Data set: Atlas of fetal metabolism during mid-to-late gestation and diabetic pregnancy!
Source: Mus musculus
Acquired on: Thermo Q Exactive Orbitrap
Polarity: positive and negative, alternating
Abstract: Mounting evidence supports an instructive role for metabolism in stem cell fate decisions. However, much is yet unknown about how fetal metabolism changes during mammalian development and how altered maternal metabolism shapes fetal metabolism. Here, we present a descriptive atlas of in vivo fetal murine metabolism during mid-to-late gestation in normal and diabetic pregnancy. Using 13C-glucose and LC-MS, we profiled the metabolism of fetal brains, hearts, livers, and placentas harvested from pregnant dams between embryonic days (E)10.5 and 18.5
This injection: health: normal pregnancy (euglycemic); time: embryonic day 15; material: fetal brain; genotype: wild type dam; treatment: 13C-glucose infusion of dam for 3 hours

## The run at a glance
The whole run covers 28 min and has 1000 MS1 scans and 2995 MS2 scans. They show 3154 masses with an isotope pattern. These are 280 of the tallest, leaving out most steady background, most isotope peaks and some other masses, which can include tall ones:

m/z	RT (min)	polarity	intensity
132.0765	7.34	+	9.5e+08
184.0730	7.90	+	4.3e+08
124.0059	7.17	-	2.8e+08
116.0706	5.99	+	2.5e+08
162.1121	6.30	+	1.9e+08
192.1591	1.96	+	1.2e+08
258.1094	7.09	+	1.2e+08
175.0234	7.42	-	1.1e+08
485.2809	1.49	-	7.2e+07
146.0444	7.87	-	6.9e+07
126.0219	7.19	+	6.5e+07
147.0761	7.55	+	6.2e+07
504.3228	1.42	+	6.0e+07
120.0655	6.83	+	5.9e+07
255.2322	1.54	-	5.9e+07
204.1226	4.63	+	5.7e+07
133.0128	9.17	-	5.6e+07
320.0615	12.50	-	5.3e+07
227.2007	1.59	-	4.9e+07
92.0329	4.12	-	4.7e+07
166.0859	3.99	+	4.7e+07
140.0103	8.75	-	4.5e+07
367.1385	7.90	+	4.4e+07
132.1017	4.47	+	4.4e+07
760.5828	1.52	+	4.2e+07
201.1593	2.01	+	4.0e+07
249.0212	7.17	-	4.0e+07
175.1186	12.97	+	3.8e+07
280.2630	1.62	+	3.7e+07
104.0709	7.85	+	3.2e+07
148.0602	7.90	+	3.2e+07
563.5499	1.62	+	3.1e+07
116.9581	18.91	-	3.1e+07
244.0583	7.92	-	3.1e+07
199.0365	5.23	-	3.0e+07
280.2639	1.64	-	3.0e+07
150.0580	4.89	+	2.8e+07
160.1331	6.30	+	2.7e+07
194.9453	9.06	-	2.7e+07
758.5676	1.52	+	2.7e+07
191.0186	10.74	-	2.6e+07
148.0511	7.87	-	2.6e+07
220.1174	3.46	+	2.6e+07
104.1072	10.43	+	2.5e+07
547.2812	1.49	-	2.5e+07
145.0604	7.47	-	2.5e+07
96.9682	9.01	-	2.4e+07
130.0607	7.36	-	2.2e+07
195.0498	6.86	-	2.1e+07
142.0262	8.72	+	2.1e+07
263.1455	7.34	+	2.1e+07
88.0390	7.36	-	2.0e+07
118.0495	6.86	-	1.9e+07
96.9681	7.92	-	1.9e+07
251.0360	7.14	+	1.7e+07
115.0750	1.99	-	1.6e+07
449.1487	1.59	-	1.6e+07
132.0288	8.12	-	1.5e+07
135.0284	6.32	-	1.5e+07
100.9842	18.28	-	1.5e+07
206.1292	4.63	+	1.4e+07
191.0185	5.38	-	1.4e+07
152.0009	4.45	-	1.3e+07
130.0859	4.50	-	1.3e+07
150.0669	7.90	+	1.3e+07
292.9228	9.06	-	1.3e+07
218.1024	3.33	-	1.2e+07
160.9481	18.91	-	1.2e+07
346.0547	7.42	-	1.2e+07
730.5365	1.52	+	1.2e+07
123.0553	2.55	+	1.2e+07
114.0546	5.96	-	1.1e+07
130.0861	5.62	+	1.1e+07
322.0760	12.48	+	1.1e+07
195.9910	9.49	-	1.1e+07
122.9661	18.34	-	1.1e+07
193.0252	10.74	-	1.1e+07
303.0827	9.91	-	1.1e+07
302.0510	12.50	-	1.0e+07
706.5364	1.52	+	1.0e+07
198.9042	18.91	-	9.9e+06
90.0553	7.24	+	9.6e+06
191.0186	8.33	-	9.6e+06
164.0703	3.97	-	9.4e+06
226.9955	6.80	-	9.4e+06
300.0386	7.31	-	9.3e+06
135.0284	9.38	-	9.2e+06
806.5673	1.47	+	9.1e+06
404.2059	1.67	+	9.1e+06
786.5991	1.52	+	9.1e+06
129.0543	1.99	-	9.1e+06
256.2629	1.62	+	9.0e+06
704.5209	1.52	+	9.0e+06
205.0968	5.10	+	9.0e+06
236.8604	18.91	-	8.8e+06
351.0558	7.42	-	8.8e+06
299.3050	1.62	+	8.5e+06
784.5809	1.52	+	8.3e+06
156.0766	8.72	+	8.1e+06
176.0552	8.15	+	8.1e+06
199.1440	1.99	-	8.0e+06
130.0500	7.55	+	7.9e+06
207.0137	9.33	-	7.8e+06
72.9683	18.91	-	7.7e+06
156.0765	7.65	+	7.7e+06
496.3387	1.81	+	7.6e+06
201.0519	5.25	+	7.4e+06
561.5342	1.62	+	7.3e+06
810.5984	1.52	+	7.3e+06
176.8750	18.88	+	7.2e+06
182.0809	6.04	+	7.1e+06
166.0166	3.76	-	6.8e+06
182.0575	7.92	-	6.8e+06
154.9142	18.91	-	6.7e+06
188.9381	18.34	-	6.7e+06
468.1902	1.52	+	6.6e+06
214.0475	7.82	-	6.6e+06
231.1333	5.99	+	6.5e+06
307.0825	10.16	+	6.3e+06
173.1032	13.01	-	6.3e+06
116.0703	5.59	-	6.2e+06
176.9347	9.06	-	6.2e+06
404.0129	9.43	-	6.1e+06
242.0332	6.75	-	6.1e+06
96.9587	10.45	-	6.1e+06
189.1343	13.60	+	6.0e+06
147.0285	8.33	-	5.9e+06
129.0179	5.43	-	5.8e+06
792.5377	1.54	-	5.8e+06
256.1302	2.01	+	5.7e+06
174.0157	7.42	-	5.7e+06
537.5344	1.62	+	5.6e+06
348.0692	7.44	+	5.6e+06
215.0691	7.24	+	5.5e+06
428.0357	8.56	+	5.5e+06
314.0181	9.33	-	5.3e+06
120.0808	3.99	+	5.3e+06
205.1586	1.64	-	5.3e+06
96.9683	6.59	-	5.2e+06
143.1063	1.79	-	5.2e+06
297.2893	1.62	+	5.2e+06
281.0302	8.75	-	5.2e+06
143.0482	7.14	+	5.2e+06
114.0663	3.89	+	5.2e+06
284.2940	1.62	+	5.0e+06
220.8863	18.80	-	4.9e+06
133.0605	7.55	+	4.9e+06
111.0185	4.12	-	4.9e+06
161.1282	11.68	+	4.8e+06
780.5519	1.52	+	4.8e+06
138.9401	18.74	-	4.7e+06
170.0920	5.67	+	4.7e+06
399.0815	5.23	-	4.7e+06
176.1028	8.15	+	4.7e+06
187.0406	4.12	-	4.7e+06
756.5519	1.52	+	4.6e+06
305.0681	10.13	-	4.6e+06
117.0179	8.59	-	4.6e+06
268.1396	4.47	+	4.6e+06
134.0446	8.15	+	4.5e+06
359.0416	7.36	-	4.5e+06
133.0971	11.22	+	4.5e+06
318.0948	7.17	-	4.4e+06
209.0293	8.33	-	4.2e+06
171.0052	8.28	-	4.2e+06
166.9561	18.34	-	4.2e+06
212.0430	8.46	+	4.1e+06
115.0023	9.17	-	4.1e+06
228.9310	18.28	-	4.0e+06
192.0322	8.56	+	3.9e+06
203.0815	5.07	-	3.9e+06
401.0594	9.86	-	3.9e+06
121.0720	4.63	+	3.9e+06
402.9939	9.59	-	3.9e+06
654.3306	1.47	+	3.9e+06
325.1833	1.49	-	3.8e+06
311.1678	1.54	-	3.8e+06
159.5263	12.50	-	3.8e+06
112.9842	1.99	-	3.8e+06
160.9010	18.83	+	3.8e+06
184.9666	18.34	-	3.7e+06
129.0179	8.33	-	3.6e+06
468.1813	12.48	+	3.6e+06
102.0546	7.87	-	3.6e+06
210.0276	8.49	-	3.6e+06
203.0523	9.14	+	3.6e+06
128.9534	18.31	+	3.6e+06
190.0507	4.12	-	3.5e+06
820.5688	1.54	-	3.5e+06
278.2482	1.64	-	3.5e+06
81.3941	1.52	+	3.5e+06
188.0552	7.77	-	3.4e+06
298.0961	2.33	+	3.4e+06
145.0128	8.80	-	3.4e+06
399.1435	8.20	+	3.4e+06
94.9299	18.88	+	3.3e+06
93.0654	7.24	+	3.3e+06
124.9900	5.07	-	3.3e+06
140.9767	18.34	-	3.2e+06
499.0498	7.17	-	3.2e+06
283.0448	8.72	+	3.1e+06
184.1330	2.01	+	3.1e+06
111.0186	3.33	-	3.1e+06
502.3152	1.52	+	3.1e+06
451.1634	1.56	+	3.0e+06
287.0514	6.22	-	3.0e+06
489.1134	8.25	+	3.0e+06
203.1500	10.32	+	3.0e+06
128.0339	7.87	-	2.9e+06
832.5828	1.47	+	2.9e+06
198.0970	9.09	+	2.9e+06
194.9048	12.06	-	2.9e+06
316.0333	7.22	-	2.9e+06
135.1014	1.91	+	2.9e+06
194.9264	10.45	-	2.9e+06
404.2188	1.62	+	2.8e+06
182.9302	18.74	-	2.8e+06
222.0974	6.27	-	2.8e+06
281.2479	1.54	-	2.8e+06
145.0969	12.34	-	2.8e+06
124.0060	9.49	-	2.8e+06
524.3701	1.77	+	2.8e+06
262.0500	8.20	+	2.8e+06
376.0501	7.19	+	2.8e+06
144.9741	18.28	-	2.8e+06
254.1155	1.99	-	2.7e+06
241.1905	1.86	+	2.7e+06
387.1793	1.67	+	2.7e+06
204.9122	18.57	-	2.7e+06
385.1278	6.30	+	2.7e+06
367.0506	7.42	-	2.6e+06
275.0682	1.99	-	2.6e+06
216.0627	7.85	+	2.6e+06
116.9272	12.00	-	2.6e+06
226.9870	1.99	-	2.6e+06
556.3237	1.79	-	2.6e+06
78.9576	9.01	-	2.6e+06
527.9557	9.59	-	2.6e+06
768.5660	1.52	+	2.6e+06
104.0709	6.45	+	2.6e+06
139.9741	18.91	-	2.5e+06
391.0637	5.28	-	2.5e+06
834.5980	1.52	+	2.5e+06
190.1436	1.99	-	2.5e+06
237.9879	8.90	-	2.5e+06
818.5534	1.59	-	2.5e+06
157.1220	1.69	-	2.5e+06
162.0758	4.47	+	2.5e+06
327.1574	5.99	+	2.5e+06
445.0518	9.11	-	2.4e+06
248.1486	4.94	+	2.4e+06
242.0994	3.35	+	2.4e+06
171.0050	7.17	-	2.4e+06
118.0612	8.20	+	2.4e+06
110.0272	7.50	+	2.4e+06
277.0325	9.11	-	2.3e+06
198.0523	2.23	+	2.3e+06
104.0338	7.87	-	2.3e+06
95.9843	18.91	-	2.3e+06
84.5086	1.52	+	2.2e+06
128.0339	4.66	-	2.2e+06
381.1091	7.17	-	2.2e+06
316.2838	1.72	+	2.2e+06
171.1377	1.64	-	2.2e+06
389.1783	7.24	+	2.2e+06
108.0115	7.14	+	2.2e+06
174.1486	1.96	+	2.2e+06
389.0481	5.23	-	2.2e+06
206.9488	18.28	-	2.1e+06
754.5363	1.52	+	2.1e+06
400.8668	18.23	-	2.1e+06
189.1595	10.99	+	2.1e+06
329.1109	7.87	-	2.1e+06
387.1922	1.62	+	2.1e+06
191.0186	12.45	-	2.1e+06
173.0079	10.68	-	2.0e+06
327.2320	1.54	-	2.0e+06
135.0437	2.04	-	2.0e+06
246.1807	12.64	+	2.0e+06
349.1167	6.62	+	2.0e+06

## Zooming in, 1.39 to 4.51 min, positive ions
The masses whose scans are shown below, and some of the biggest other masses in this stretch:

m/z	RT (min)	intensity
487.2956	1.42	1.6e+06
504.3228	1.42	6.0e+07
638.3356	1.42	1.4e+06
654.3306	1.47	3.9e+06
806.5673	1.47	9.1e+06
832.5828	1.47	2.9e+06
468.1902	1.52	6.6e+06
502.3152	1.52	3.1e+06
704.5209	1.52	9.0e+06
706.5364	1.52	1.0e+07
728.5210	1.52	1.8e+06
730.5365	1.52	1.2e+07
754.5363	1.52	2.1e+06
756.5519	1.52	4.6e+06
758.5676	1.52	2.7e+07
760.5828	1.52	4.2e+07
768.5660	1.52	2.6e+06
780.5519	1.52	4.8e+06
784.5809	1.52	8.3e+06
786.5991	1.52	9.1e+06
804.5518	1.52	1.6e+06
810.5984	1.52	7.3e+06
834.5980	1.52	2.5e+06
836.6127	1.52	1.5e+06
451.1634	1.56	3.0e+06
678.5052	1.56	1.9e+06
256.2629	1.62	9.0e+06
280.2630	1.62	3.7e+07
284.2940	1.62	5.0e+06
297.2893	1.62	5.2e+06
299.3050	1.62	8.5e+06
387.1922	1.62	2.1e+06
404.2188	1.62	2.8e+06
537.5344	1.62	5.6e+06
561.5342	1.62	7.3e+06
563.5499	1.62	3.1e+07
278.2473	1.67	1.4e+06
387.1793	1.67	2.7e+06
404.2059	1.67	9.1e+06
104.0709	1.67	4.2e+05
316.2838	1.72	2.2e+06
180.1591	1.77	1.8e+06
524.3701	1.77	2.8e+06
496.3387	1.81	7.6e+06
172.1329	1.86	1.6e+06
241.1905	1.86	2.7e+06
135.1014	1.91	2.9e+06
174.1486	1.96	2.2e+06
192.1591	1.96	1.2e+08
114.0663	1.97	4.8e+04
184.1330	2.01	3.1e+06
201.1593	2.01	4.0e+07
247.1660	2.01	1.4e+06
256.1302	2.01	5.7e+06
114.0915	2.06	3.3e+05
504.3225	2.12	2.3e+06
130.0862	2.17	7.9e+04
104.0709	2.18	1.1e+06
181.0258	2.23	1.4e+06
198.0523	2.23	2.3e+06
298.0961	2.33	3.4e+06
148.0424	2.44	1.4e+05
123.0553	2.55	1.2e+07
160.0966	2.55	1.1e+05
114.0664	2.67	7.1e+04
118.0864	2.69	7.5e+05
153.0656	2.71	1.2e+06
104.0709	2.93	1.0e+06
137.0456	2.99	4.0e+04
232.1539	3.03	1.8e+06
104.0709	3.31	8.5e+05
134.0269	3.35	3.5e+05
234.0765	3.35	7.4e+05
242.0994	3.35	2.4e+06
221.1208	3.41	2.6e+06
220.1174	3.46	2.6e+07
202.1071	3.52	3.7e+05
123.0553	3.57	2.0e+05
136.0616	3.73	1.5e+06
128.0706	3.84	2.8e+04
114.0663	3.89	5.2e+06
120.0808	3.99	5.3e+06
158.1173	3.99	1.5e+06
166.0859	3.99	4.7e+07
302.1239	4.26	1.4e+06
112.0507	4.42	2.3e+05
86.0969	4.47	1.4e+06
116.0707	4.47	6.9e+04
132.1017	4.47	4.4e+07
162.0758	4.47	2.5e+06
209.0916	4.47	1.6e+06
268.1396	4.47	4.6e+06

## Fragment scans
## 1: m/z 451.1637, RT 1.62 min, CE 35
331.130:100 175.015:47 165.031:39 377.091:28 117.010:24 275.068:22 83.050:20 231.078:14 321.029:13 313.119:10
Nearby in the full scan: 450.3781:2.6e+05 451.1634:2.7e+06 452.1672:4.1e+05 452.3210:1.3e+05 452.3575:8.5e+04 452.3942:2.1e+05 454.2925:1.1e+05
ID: Tentative composition C19H33O8P2+. Estimated probability 0.61.
Annotated peaks:
  377.091 C15H23O7P2+ loss of C4H10O
  321.029 C11H15O7P2+
  313.119 C15H22O5P+
  231.078 C10H16O4P+
  175.015 C6H8O4P+
  165.031 C5H10O4P+
  83.050 C5H7O+

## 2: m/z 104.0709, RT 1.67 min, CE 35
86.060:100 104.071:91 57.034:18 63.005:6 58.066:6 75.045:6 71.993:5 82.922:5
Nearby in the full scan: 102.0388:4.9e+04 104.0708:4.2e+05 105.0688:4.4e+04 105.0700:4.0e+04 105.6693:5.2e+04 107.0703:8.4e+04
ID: Tentatively 3-aminoisobutanoic acid, CC(CN)C(=O)O or a related isomer (C4H9NO2, [M+H]+). Estimated probability 0.69.
Annotated peaks:
  104.071 precursor
  86.060 C4H8NO+ loss of H2O
  75.045 C3H7O2+ loss of CH3N
  58.066 C3H8N+ loss of CH2O2
  57.034 C3H5O+ loss of CH5NO
Candidates for C4H9NO2 [M+H]+, with the chance of each:
  3-aminoisobutanoic acid, CC(CN)C(=O)O 40%
  something else 60%

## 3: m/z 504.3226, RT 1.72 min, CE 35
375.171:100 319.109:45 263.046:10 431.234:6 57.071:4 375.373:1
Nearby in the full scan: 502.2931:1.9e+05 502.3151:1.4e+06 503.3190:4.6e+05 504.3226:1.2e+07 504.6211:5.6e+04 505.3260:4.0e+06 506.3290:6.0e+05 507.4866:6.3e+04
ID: Tentatively CC(C)(C)c1cc2c(c(C(C)(C)C)c1)OP(=O)(O)Oc1c(cc(C(C)(C)C)cc1C(C)(C)C)C2 (C29H43O4P, [M+NH4]+). Estimated probability 0.62.
Annotated peaks:
  431.234 C25H36O4P+ loss of C4H11N
  375.171 C21H28O4P+
  319.109 C17H20O4P+
  263.046 C13H12O4P+
Candidates for C29H43O4P [M+NH4]+, with the chance of each:
  CC(C)(C)c1cc2c(c(C(C)(C)C)c1)OP(=O)(O)Oc1c(cc(C(C)(C)C)cc1C(C)(C)C)C2 62%
  something else 38%

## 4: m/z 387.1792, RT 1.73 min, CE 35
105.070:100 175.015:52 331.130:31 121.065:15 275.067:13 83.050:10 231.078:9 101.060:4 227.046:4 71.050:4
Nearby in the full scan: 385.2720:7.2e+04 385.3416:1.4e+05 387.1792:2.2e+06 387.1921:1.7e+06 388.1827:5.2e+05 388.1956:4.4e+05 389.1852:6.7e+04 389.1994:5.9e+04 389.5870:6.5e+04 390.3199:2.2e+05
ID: C22H27O6+; most likely C22H26O6 as [M+H]+. No structure assigned. Estimated probability 0.77.
Annotated peaks:
  121.065 C8H9O+
  105.070 C8H9+
  101.060 C5H9O2+
  83.050 C5H7O+
  71.050 C4H7O+
Candidates for C22H26O6 [M+H]+, with the chance of each:
  Cc1ccc(C2OC3COC(c4ccc(C)cc4)OC3C(C(O)CO)O2)cc1 51%
  Cc1ccc(C2OCC(C(O)C(O)C3COC(c4ccc(C)cc4)O3)O2)cc1 5%
  something else 44%

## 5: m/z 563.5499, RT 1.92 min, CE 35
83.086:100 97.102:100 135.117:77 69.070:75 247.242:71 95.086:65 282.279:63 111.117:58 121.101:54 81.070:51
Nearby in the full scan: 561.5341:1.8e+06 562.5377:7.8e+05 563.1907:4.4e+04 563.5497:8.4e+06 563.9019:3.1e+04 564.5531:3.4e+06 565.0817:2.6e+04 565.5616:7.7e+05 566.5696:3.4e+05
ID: Ion formula C36H71N2O2+; adduct and structure open. A better scan would help confirm this. Estimated probability 0.98.
Annotated peaks:
  282.279 C18H36NO+
  247.242 C18H31+
  135.117 C10H15+
  121.101 C9H13+
  111.117 C8H15+
  97.102 C7H13+
  95.086 C7H11+
  83.086 C6H11+
  81.070 C6H9+
  69.070 C5H9+

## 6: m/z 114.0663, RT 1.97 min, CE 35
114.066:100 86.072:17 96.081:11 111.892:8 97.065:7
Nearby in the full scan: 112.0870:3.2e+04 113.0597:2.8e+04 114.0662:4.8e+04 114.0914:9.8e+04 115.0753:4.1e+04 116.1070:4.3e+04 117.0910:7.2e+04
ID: Tentative composition C4H8N3O+. The spectrum may be mixed.

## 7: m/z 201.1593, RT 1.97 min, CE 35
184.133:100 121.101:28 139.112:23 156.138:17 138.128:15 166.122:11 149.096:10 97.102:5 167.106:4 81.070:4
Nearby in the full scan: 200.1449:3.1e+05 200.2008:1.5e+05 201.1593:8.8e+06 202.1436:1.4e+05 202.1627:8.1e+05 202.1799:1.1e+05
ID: Tentatively decanediamide, NC(=O)CCCCCCCCC(N)=O (C10H20N2O2, [M+H]+). Estimated probability 0.63. Class: Fatty Acyls.
Annotated peaks:
  184.133 C10H18NO2+ loss of NH3
  166.122 C10H16NO+ loss of H2O + NH3
  156.138 C9H18NO+ loss of CH3NO
  139.112 C9H15O+ loss of CH6N2O
  138.128 C9H16N+ loss of CH5NO2
  121.101 C9H13+
  97.102 C7H13+
  81.070 C6H9+
Candidates for C10H20N2O2 [M+H]+, with the chance of each:
  decanediamide, NC(=O)CCCCCCCCC(N)=O 63%
  2-methylnonanediamide, CC(CCCCCCC(N)=O)C(N)=O 3%
  something else 34%

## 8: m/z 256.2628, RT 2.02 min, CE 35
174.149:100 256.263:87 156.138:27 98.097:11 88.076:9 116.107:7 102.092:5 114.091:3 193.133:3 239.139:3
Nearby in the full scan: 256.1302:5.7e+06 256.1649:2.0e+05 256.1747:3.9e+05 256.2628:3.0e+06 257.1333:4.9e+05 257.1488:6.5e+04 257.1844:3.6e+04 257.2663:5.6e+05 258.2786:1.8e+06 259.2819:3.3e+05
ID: Ion formula C16H34NO+; adduct and structure open. The spectrum may be mixed.

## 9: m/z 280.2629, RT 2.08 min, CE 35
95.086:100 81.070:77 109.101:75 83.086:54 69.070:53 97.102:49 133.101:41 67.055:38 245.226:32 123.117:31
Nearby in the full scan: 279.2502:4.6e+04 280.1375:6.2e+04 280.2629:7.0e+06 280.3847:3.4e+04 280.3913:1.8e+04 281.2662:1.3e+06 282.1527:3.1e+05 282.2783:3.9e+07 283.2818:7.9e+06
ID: A weak lead: FA 18:2 amide, C18H33NO, [M+H]+. Estimated probability 0.66.
Annotated peaks:
  245.226 C18H29+ loss of H2O + NH3
  133.101 C10H13+
  123.117 C9H15+
  109.101 C8H13+
  97.102 C7H13+
  95.086 C7H11+
  83.086 C6H11+
  81.070 C6H9+
  69.070 C5H9+
  67.055 C5H7+

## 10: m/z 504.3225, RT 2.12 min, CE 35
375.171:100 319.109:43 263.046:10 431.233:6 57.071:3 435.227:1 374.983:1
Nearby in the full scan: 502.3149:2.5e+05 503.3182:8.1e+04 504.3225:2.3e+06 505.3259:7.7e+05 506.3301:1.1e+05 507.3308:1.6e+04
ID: Tentatively CC(C)(C)c1cc2c(c(C(C)(C)C)c1)OP(=O)(O)Oc1c(cc(C(C)(C)C)cc1C(C)(C)C)C2 (C29H43O4P, [M+NH4]+). Estimated probability 0.62.
Annotated peaks:
  431.233 C25H36O4P+ loss of C4H11N
  375.171 C21H28O4P+
  319.109 C17H20O4P+
  263.046 C13H12O4P+
Candidates for C29H43O4P [M+NH4]+, with the chance of each:
  CC(C)(C)c1cc2c(c(C(C)(C)C)c1)OP(=O)(O)Oc1c(cc(C(C)(C)C)cc1C(C)(C)C)C2 62%
  something else 38%

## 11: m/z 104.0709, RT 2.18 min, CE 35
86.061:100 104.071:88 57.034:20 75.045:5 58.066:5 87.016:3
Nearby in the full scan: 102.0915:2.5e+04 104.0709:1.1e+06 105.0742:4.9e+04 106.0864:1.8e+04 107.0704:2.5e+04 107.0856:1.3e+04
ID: Tentatively 3-aminoisobutanoic acid, CC(CN)C(=O)O or a related isomer (C4H9NO2, [M+H]+). Estimated probability 0.70.
Annotated peaks:
  104.071 precursor
  86.061 C4H8NO+ loss of H2O
  75.045 C3H7O2+ loss of CH3N
  58.066 C3H8N+ loss of CH2O2
  57.034 C3H5O+ loss of CH5NO
Candidates for C4H9NO2 [M+H]+, with the chance of each:
  3-aminoisobutanoic acid, CC(CN)C(=O)O 40%
  something else 60%

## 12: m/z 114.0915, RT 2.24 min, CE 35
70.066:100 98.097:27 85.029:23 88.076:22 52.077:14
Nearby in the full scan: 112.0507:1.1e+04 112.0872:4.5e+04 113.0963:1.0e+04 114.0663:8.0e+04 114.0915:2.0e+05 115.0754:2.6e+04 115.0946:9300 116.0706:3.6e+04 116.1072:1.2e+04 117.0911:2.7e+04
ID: Tentative composition C6H12NO+. Estimated probability 0.54.
Annotated peaks:
  88.076 C4H10NO+ loss of C2H2
  70.066 C4H8N+ loss of C2H4O
Candidates for C6H11NO [M+H]+, with the chance of each:
  2,4,5-trimethyl-2,5-dihydro-1,3-oxazole, CC1=NC(C)OC1C 26%
  something else 74%

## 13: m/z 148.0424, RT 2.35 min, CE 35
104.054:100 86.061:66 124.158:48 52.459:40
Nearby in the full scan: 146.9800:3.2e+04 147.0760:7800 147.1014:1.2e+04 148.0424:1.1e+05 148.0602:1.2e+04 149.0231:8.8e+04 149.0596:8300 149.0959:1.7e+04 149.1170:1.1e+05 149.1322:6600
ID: C5H10NO2S+; most likely C5H9NO2S as [M+H]+. No structure assigned. Estimated probability 0.82.
Annotated peaks:
  104.054 C4H10NS+ loss of CO2
  86.061 C4H8NO+ loss of CH2OS

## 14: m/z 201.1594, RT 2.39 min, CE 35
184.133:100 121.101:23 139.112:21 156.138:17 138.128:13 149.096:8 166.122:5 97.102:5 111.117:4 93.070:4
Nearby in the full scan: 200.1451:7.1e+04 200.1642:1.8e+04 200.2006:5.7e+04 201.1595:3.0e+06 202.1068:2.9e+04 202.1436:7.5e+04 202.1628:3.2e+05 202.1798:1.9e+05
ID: Tentatively decanediamide, NC(=O)CCCCCCCCC(N)=O (C10H20N2O2, [M+H]+). Estimated probability 0.63. Class: Fatty Acyls.
Annotated peaks:
  184.133 C10H18NO2+ loss of NH3
  166.122 C10H16NO+ loss of H2O + NH3
  156.138 C9H18NO+ loss of CH3NO
  139.112 C9H15O+ loss of CH6N2O
  138.128 C9H16N+ loss of CH5NO2
  121.101 C9H13+
  97.102 C7H13+
Candidates for C10H20N2O2 [M+H]+, with the chance of each:
  decanediamide, NC(=O)CCCCCCCCC(N)=O 63%
  2-methylnonanediamide, CC(CCCCCCC(N)=O)C(N)=O 3%
  something else 34%

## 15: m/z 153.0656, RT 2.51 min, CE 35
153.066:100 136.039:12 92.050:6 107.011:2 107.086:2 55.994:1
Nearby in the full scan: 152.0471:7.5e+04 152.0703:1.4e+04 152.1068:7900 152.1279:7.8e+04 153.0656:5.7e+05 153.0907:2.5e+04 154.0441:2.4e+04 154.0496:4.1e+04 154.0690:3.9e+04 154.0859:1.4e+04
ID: [M+H]+ of C7H8N2O2, probably N1-Methyl-4-pyridone-3-carboxamide, Cn1ccc(=O)c(C(N)=O)c1. Estimated probability 0.86.
Annotated peaks:
  153.066 precursor
  136.039 C7H6NO2+ loss of NH3
  92.050 C6H6N+ loss of CH3NO2
Candidates for C7H8N2O2 [M+H]+, with the chance of each:
  N1-Methyl-4-pyridone-3-carboxamide, Cn1ccc(=O)c(C(N)=O)c1 86%
  6-methyl-4-oxo-3H-pyridine-3-carboxamide, CC1=CC(=O)C(C(N)=O)C=N1 4%
  something else 10%

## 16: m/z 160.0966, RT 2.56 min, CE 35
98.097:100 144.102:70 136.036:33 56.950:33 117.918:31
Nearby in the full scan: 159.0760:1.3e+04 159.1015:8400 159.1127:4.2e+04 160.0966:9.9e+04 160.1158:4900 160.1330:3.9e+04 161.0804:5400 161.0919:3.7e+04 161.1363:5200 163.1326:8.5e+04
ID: Ion formula C7H14NO3+; adduct and structure open.

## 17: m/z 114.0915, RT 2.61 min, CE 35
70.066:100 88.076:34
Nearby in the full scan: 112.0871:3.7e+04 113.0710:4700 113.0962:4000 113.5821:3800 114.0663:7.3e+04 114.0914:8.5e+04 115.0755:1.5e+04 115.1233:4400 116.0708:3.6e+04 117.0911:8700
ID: C6H12NO+; most likely C6H11NO as [M+H]+. No structure assigned. Estimated probability 0.86.
Annotated peaks:
  88.076 C4H10NO+ loss of C2H2
  70.066 C4H8N+ loss of C2H4O
Candidates for C6H13NO2 [M+H-H2O]+, with the chance of each:
  4-(2-Hydroxyethyl)morpholine, OCCN1CCOCC1 16%
  something else 84%

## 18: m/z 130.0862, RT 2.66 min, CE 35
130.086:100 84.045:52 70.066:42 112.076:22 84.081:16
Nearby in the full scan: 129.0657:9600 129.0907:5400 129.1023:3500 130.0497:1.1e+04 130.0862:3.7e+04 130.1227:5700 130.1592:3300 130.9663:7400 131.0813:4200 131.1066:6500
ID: C6H12NO2+; most likely C6H11NO2 as [M+H]+. No structure assigned. Estimated probability 0.86.
Annotated peaks:
  130.086 precursor
  112.076 C6H10NO+ loss of H2O
  84.081 C5H10N+ loss of CH2O2
  84.045 C4H6NO+ loss of C2H6O
  70.066 C4H8N+ loss of C2H4O2
Candidates for C6H11NO2 [M+H]+, with the chance of each:
  3-iminohexanoic acid, CCCC(=N)CC(=O)O 6%
  5-iminohexanoic acid, CC(=N)CCCC(=O)O 4%
  O=C(O)CC1CCCN1 4%
  something else 86%

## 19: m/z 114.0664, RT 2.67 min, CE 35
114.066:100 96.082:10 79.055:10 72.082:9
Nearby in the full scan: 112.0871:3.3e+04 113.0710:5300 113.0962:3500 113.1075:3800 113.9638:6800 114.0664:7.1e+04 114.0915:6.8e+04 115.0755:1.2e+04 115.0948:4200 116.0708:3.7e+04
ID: Ion formula C4H8N3O+; adduct and structure open. A better scan would help confirm this. The spectrum may be mixed.

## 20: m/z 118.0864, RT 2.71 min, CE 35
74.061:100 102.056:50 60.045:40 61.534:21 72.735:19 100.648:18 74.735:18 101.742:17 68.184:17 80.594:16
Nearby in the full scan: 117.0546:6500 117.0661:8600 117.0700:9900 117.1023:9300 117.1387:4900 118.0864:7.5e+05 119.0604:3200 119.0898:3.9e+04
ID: Ion formula C5H12NO2+; adduct and structure open. Estimated probability 0.98.
Annotated peaks:
  102.056 C4H8NO2+ loss of CH4
  74.061 C3H8NO+ loss of C2H4O
  60.045 C2H6NO+ loss of C3H6O

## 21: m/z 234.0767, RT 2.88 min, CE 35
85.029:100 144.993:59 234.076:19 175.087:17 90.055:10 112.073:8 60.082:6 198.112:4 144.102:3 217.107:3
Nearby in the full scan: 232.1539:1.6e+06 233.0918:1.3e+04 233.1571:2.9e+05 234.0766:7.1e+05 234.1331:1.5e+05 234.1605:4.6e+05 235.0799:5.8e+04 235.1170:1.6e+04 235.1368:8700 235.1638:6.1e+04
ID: Tentatively C[N+](C)(CCO)CCCS(=O)(=O)[O-] (C7H17NO4S, [M+Na]+). Estimated probability 0.55. Class: Organic sulfonic acids and derivatives.
Annotated peaks:
  234.076 precursor
  144.993 C3H6NaO3S+ loss of C4H11NO
  112.073 C4H11NNaO+
  90.055 C3H8NO2+
  85.029 C4H5O2+
  60.082 C3H10N+
Candidates for C7H17NO4S [M+Na]+, with the chance of each:
  C[N+](C)(CCO)CCCS(=O)(=O)[O-] 55%
  something else 45%

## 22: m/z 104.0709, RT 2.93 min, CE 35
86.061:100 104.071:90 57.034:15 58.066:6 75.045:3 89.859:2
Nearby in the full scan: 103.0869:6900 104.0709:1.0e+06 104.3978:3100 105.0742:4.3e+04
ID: Tentatively 3-aminoisobutanoic acid, CC(CN)C(=O)O or a related isomer (C4H9NO2, [M+H]+). Estimated probability 0.70.
Annotated peaks:
  104.071 precursor
  86.061 C4H8NO+ loss of H2O
  58.066 C3H8N+ loss of CH2O2
  57.034 C3H5O+ loss of CH5NO
Candidates for C4H9NO2 [M+H]+, with the chance of each:
  3-aminoisobutanoic acid, CC(CN)C(=O)O 40%
  something else 60%

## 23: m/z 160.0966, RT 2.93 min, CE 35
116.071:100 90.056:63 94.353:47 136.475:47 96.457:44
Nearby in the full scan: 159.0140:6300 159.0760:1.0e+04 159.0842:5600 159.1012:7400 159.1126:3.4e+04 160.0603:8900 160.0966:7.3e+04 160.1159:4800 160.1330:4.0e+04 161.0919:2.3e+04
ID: Ion formula C7H14NO3+; adduct and structure open. Estimated probability 0.94.
Annotated peaks:
  116.071 C5H10NO2+ loss of C2H4O
  90.056 C3H8NO2+ loss of C4H6O

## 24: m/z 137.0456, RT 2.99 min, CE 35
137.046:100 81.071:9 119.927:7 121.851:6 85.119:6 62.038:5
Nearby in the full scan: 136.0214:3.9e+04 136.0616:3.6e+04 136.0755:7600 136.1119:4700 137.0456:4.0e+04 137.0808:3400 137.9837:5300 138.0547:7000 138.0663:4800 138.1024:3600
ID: Tentative composition C5H5N4O+.

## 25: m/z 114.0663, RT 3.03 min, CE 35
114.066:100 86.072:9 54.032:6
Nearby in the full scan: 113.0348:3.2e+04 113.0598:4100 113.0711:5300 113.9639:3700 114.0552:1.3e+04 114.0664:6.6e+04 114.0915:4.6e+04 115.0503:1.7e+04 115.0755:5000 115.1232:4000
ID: C4H8N3O+; most likely C4H7N3O as [M+H]+. No structure assigned. A better scan would help confirm this. Estimated probability 0.78. The spectrum may be mixed.
Annotated peaks:
  114.066 precursor
  86.072 C3H8N3+ loss of CO
Candidates, with the chance of each:
  Creatinine, CN1CC(=O)NC1=N as [M+H]+ 39%
  Creatine, CN(CC(=O)O)C(=N)N as [M+H-H2O]+ 5%
  2-amino-3-methylimidazol-4-ol, Cn1c(O)cnc1N as [M+H]+ 3%
  something else 53%

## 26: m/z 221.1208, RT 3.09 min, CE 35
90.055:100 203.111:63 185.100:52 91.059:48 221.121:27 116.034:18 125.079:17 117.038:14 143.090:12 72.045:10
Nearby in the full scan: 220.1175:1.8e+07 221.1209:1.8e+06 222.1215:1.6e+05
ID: Ion formula C9H18NO5+; adduct and structure open. What was isolated is the M+1 isotope of that ion.

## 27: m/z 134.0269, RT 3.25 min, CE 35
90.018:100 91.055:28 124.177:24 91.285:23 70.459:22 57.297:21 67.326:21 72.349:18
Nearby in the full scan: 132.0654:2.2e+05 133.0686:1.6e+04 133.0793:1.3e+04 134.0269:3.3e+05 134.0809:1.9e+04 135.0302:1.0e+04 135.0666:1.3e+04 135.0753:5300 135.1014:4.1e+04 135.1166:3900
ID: Tentative composition C4H8NO2S+. Some main peaks are unassigned, so the spectrum may be mixed.

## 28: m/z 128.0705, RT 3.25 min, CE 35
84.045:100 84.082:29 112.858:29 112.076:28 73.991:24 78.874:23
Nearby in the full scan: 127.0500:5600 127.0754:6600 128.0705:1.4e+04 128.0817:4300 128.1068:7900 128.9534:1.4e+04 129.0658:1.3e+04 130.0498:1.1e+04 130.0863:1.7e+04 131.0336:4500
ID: C6H10NO2+; most likely C6H9NO2 as [M+H]+. No structure assigned. A better scan would help confirm this. Estimated probability 0.77.
Annotated peaks:
  84.082 C5H10N+ loss of CO2
  84.045 C4H6NO+ loss of C2H4O

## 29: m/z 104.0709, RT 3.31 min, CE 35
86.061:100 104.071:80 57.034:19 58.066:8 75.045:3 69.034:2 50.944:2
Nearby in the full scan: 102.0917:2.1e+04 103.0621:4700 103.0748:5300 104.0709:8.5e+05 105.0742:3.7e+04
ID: Tentatively 3-aminoisobutanoic acid, CC(CN)C(=O)O or a related isomer (C4H9NO2, [M+H]+). Estimated probability 0.70.
Annotated peaks:
  104.071 precursor
  86.061 C4H8NO+ loss of H2O
  58.066 C3H8N+ loss of CH2O2
  57.034 C3H5O+ loss of CH5NO
Candidates for C4H9NO2 [M+H]+, with the chance of each:
  3-aminoisobutanoic acid, CC(CN)C(=O)O 40%
  something else 60%

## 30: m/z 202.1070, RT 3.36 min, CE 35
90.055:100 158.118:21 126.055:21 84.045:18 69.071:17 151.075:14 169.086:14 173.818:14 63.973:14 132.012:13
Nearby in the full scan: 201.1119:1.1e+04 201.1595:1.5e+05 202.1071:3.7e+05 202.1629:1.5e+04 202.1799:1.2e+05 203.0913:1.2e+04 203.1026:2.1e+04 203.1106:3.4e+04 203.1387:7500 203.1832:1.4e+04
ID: C9H16NO4+; most likely C9H15NO4 as [M+H]+. No structure assigned. Estimated probability 0.78. Class: Carboxylic acids and derivatives.
Annotated peaks:
  158.118 C8H16NO2+ loss of CO2
  126.055 C6H8NO2+ loss of C3H8O2
  90.055 C3H8NO2+
  84.045 C4H6NO+
  69.071 C5H9+

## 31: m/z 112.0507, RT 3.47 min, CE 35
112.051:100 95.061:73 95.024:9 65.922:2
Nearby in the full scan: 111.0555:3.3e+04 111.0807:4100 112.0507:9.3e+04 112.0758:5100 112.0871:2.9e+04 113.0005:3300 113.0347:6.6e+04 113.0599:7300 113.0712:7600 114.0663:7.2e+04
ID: C4H6N3O+; most likely C4H5N3O as [M+H]+. No structure assigned.

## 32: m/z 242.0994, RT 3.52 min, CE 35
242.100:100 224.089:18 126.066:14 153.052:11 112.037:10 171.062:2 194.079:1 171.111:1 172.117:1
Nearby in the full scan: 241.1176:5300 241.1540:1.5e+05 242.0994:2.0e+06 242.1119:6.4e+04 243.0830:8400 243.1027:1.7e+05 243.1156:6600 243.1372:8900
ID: Tentatively pantothenic acid, CC(C)(CO)C(O)C(=O)NCCC(=O)O (C9H17NO5, [M+Na]+). Estimated probability 0.68. Class: Organooxygen compounds.
Annotated peaks:
  242.100 precursor
  224.089 C9H15NNaO4+ loss of H2O
  194.079 C8H13NNaO3+ loss of CH4O2
  171.062 C6H12NaO4+ loss of C3H5NO
  153.052 C6H10NaO3+ loss of C3H7NO2
  112.037 C3H7NNaO2+
Candidates for C9H17NO5 [M+Na]+, with the chance of each:
  pantothenic acid, CC(C)(CO)C(O)C(=O)NCCC(=O)O 68%
  CC(C)(CO)C(O)C(=O)OCCC(N)=O 5%
  3-[(2,4-dihydroxy-4-methylpentanoyl)amino]propanoic acid, CC(C)(O)CC(O)C(=O)NCCC(=O)O 4%
  something else 23%

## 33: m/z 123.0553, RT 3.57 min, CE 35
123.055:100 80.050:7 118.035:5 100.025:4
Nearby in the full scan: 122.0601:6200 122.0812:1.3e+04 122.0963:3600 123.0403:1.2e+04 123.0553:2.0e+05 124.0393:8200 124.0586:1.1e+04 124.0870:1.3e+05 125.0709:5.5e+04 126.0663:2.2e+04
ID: [M+H]+ of C6H6N2O; probably Nicotinamide, NC(=O)c1cccnc1 or a near isomer.

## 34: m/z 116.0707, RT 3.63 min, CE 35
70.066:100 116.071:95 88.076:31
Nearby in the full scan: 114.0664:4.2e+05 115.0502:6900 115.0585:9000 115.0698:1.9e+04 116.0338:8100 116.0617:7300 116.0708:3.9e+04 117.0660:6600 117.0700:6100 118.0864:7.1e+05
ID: C5H10NO2+; most likely C5H9NO2 as [M+H]+. No structure assigned. Estimated probability 0.88. Class: Carboxylic acids and derivatives.
Annotated peaks:
  116.071 precursor
  88.076 C4H10NO+ loss of CO
  70.066 C4H8N+ loss of CH2O2
Candidates for C5H9NO2 [M+H]+, with the chance of each:
  Proline, O=C(O)C1CCCN1 46%
  something else 54%

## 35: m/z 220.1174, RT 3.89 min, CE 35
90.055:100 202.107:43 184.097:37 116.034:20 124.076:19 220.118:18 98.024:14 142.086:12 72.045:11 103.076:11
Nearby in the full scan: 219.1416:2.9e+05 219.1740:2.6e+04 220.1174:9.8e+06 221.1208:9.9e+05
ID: pantothenic acid, C9H17NO5, [M+H]+, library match (level 2). SMILES CC(C)(CO)C(O)C(=O)NCCC(=O)O. (Organic oxygen compounds > Organooxygen compounds).
Annotated peaks:
  220.118 precursor
  202.107 C9H16NO4+ loss of H2O
  184.097 C9H14NO3+ loss of 2 H2O
  142.086 C7H12NO2+ loss of C2H6O3
  124.076 C7H10NO+
  116.034 C4H6NO3+ from *C(=O)NCCC(=O)O
  103.076 C5H11O2+ from *C(O)C(C)(C)CO
  98.024 C4H4NO2+
  90.055 C3H8NO2+
  72.045 C3H6NO+

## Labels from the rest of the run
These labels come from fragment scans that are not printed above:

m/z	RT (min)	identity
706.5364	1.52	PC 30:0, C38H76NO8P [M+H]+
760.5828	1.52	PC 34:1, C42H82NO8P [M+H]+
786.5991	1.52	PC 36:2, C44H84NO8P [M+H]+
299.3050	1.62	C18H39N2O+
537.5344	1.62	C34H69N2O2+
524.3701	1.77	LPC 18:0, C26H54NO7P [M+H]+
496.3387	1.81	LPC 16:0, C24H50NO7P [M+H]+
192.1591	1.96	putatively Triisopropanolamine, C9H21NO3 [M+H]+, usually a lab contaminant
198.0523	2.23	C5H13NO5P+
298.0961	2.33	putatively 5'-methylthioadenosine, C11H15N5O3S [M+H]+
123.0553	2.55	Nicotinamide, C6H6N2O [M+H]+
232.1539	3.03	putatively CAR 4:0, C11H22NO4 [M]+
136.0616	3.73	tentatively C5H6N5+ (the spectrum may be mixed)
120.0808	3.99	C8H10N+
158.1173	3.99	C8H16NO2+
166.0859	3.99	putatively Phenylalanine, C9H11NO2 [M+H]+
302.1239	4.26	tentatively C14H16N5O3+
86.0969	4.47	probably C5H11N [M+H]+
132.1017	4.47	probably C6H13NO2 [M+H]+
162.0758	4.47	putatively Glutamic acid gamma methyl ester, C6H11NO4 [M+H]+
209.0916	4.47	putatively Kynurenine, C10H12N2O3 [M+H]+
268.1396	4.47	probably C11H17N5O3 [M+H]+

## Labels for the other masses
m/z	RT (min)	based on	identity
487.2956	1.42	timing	probably [M+H]+ of the molecule that gives 504.3228 (C29H43O4P), usually a lab contaminant
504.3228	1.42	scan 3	tentatively CC(C)(C)c1cc2c(c(C(C)(C)C)c1)OP(=O)(O)Oc1c(cc(C(C)(C)C)cc1C(C)(C)C)C2, C29H43O4P [M+NH4]+, usually a lab contaminant
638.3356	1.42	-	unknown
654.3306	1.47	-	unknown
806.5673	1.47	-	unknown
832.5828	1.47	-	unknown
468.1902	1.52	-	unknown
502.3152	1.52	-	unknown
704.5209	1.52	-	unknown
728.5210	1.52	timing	probably [M+Na]+ of the molecule that gives 706.5364 (PC 30:0)
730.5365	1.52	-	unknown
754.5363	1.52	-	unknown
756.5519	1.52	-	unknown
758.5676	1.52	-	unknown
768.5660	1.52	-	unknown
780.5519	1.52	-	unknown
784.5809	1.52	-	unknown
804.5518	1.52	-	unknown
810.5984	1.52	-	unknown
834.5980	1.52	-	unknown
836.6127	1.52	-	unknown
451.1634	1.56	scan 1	tentatively C19H33O8P2+
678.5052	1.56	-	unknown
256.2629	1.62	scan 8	probably C16H34NO+ (the spectrum may be mixed)
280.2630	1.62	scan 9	tentatively FA 18:2 amide, C18H33NO [M+H]+
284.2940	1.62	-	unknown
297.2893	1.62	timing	probably [M+NH4]+ of the molecule that gives 280.2630 (tentatively FA 18:2 amide)
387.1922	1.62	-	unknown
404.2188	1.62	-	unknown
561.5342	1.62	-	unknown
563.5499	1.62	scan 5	probably C36H71N2O2+
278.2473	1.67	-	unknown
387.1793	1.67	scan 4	probably C22H26O6 [M+H]+
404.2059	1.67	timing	probably [M+NH4]+ of the molecule that gives 387.1793 (C22H26O6)
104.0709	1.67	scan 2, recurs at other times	tentatively 3-aminoisobutanoic acid or an isomer, C4H9NO2 [M+H]+ (perhaps background, or a peak's tail)
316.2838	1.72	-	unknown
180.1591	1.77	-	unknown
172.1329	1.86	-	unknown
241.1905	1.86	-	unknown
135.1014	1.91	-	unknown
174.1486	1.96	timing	probably [M+H-H2O]+ of the molecule that gives 192.1591 (putatively Triisopropanolamine), usually a lab contaminant
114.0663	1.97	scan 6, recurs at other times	tentatively C4H8N3O+ (the spectrum may be mixed) (perhaps background, or a peak's tail)
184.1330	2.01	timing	probably [M+H-NH3]+ of the molecule that gives 201.1593 (tentatively decanediamide)
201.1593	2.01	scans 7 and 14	tentatively decanediamide, C10H20N2O2 [M+H]+
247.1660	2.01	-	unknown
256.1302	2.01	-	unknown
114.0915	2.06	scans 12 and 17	probably C6H11NO [M+H]+
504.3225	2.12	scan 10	tentatively CC(C)(C)c1cc2c(c(C(C)(C)C)c1)OP(=O)(O)Oc1c(cc(C(C)(C)C)cc1C(C)(C)C)C2, C29H43O4P [M+NH4]+, usually a lab contaminant
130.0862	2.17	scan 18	probably C6H11NO2 [M+H]+
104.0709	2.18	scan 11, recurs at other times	tentatively 3-aminoisobutanoic acid or an isomer, C4H9NO2 [M+H]+ (perhaps background, or a peak's tail)
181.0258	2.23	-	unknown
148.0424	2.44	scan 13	probably C5H9NO2S [M+H]+
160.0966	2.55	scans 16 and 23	probably C7H14NO3+
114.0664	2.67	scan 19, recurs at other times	probably C4H8N3O+ (the spectrum may be mixed) (perhaps background, or a peak's tail)
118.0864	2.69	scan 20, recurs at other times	C5H12NO2+ (perhaps background, or a peak's tail)
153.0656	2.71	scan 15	likely N1-Methyl-4-pyridone-3-carboxamide, C7H8N2O2 [M+H]+
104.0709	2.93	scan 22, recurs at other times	tentatively 3-aminoisobutanoic acid or an isomer, C4H9NO2 [M+H]+ (perhaps background, or a peak's tail)
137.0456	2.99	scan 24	tentatively C5H5N4O+
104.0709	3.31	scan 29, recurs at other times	tentatively 3-aminoisobutanoic acid or an isomer, C4H9NO2 [M+H]+ (perhaps background, or a peak's tail)
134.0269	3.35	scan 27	tentatively C4H8NO2S+ (the spectrum may be mixed)
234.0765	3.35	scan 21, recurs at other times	tentatively C[N+](C)(CCO)CCCS(=O)(=O)[O-], C7H17NO4S [M+Na]+, usually a lab contaminant (perhaps background, or a peak's tail)
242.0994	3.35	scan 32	tentatively pantothenic acid, C9H17NO5 [M+Na]+
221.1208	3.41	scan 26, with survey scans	probably an isotope peak of 220.1174
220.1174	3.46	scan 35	putatively pantothenic acid, C9H17NO5 [M+H]+
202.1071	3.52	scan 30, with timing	probably [M+H-H2O]+ of the molecule that gives 220.1174 (putatively pantothenic acid)
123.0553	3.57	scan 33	likely Nicotinamide or an isomer, C6H6N2O [M+H]+
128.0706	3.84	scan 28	probably C6H9NO2 [M+H]+
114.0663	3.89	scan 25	probably C4H7N3O [M+H]+ (the spectrum may be mixed)
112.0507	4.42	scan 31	probably C4H5N3O [M+H]+
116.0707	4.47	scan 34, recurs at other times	probably C5H9NO2 [M+H]+ (perhaps background, or a peak's tail)

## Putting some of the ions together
- At 1.42 min, 2 masses probably come from one molecule, tentatively CC(C)(C)c1cc2c(c(C(C)(C)C)c1)OP(=O)(O)Oc1c(cc(C(C)(C)C)cc1C(C)(C)C)C2 (C29H43O4P), usually a lab contaminant: 504.3228 [M+NH4]+ and 487.2956 [M+H]+.
- At 1.52 min, 2 masses probably come from one molecule, PC 30:0 (C38H76NO8P): 706.5364 [M+H]+ and 728.5210 [M+Na]+.
- At 1.62 min, 2 masses probably come from one molecule, tentatively FA 18:2 amide (C18H33NO): 280.2630 [M+H]+ and 297.2893 [M+NH4]+.
- At 1.67 min, 2 masses probably come from one molecule, C22H26O6: 387.1793 [M+H]+ and 404.2059 [M+NH4]+.
- At 1.96 min, 2 masses probably come from one molecule, putatively Triisopropanolamine (C9H21NO3), usually a lab contaminant: 192.1591 [M+H]+ and 174.1486 [M+H-H2O]+.
- At 2.01 min, 2 masses probably come from one molecule, tentatively decanediamide (C10H20N2O2): 201.1593 [M+H]+ and 184.1330 [M+H-NH3]+.
- At 3.46 min, 2 masses probably come from one molecule, putatively pantothenic acid (C9H17NO5): 220.1174 [M+H]+ and 202.1071 [M+H-H2O]+.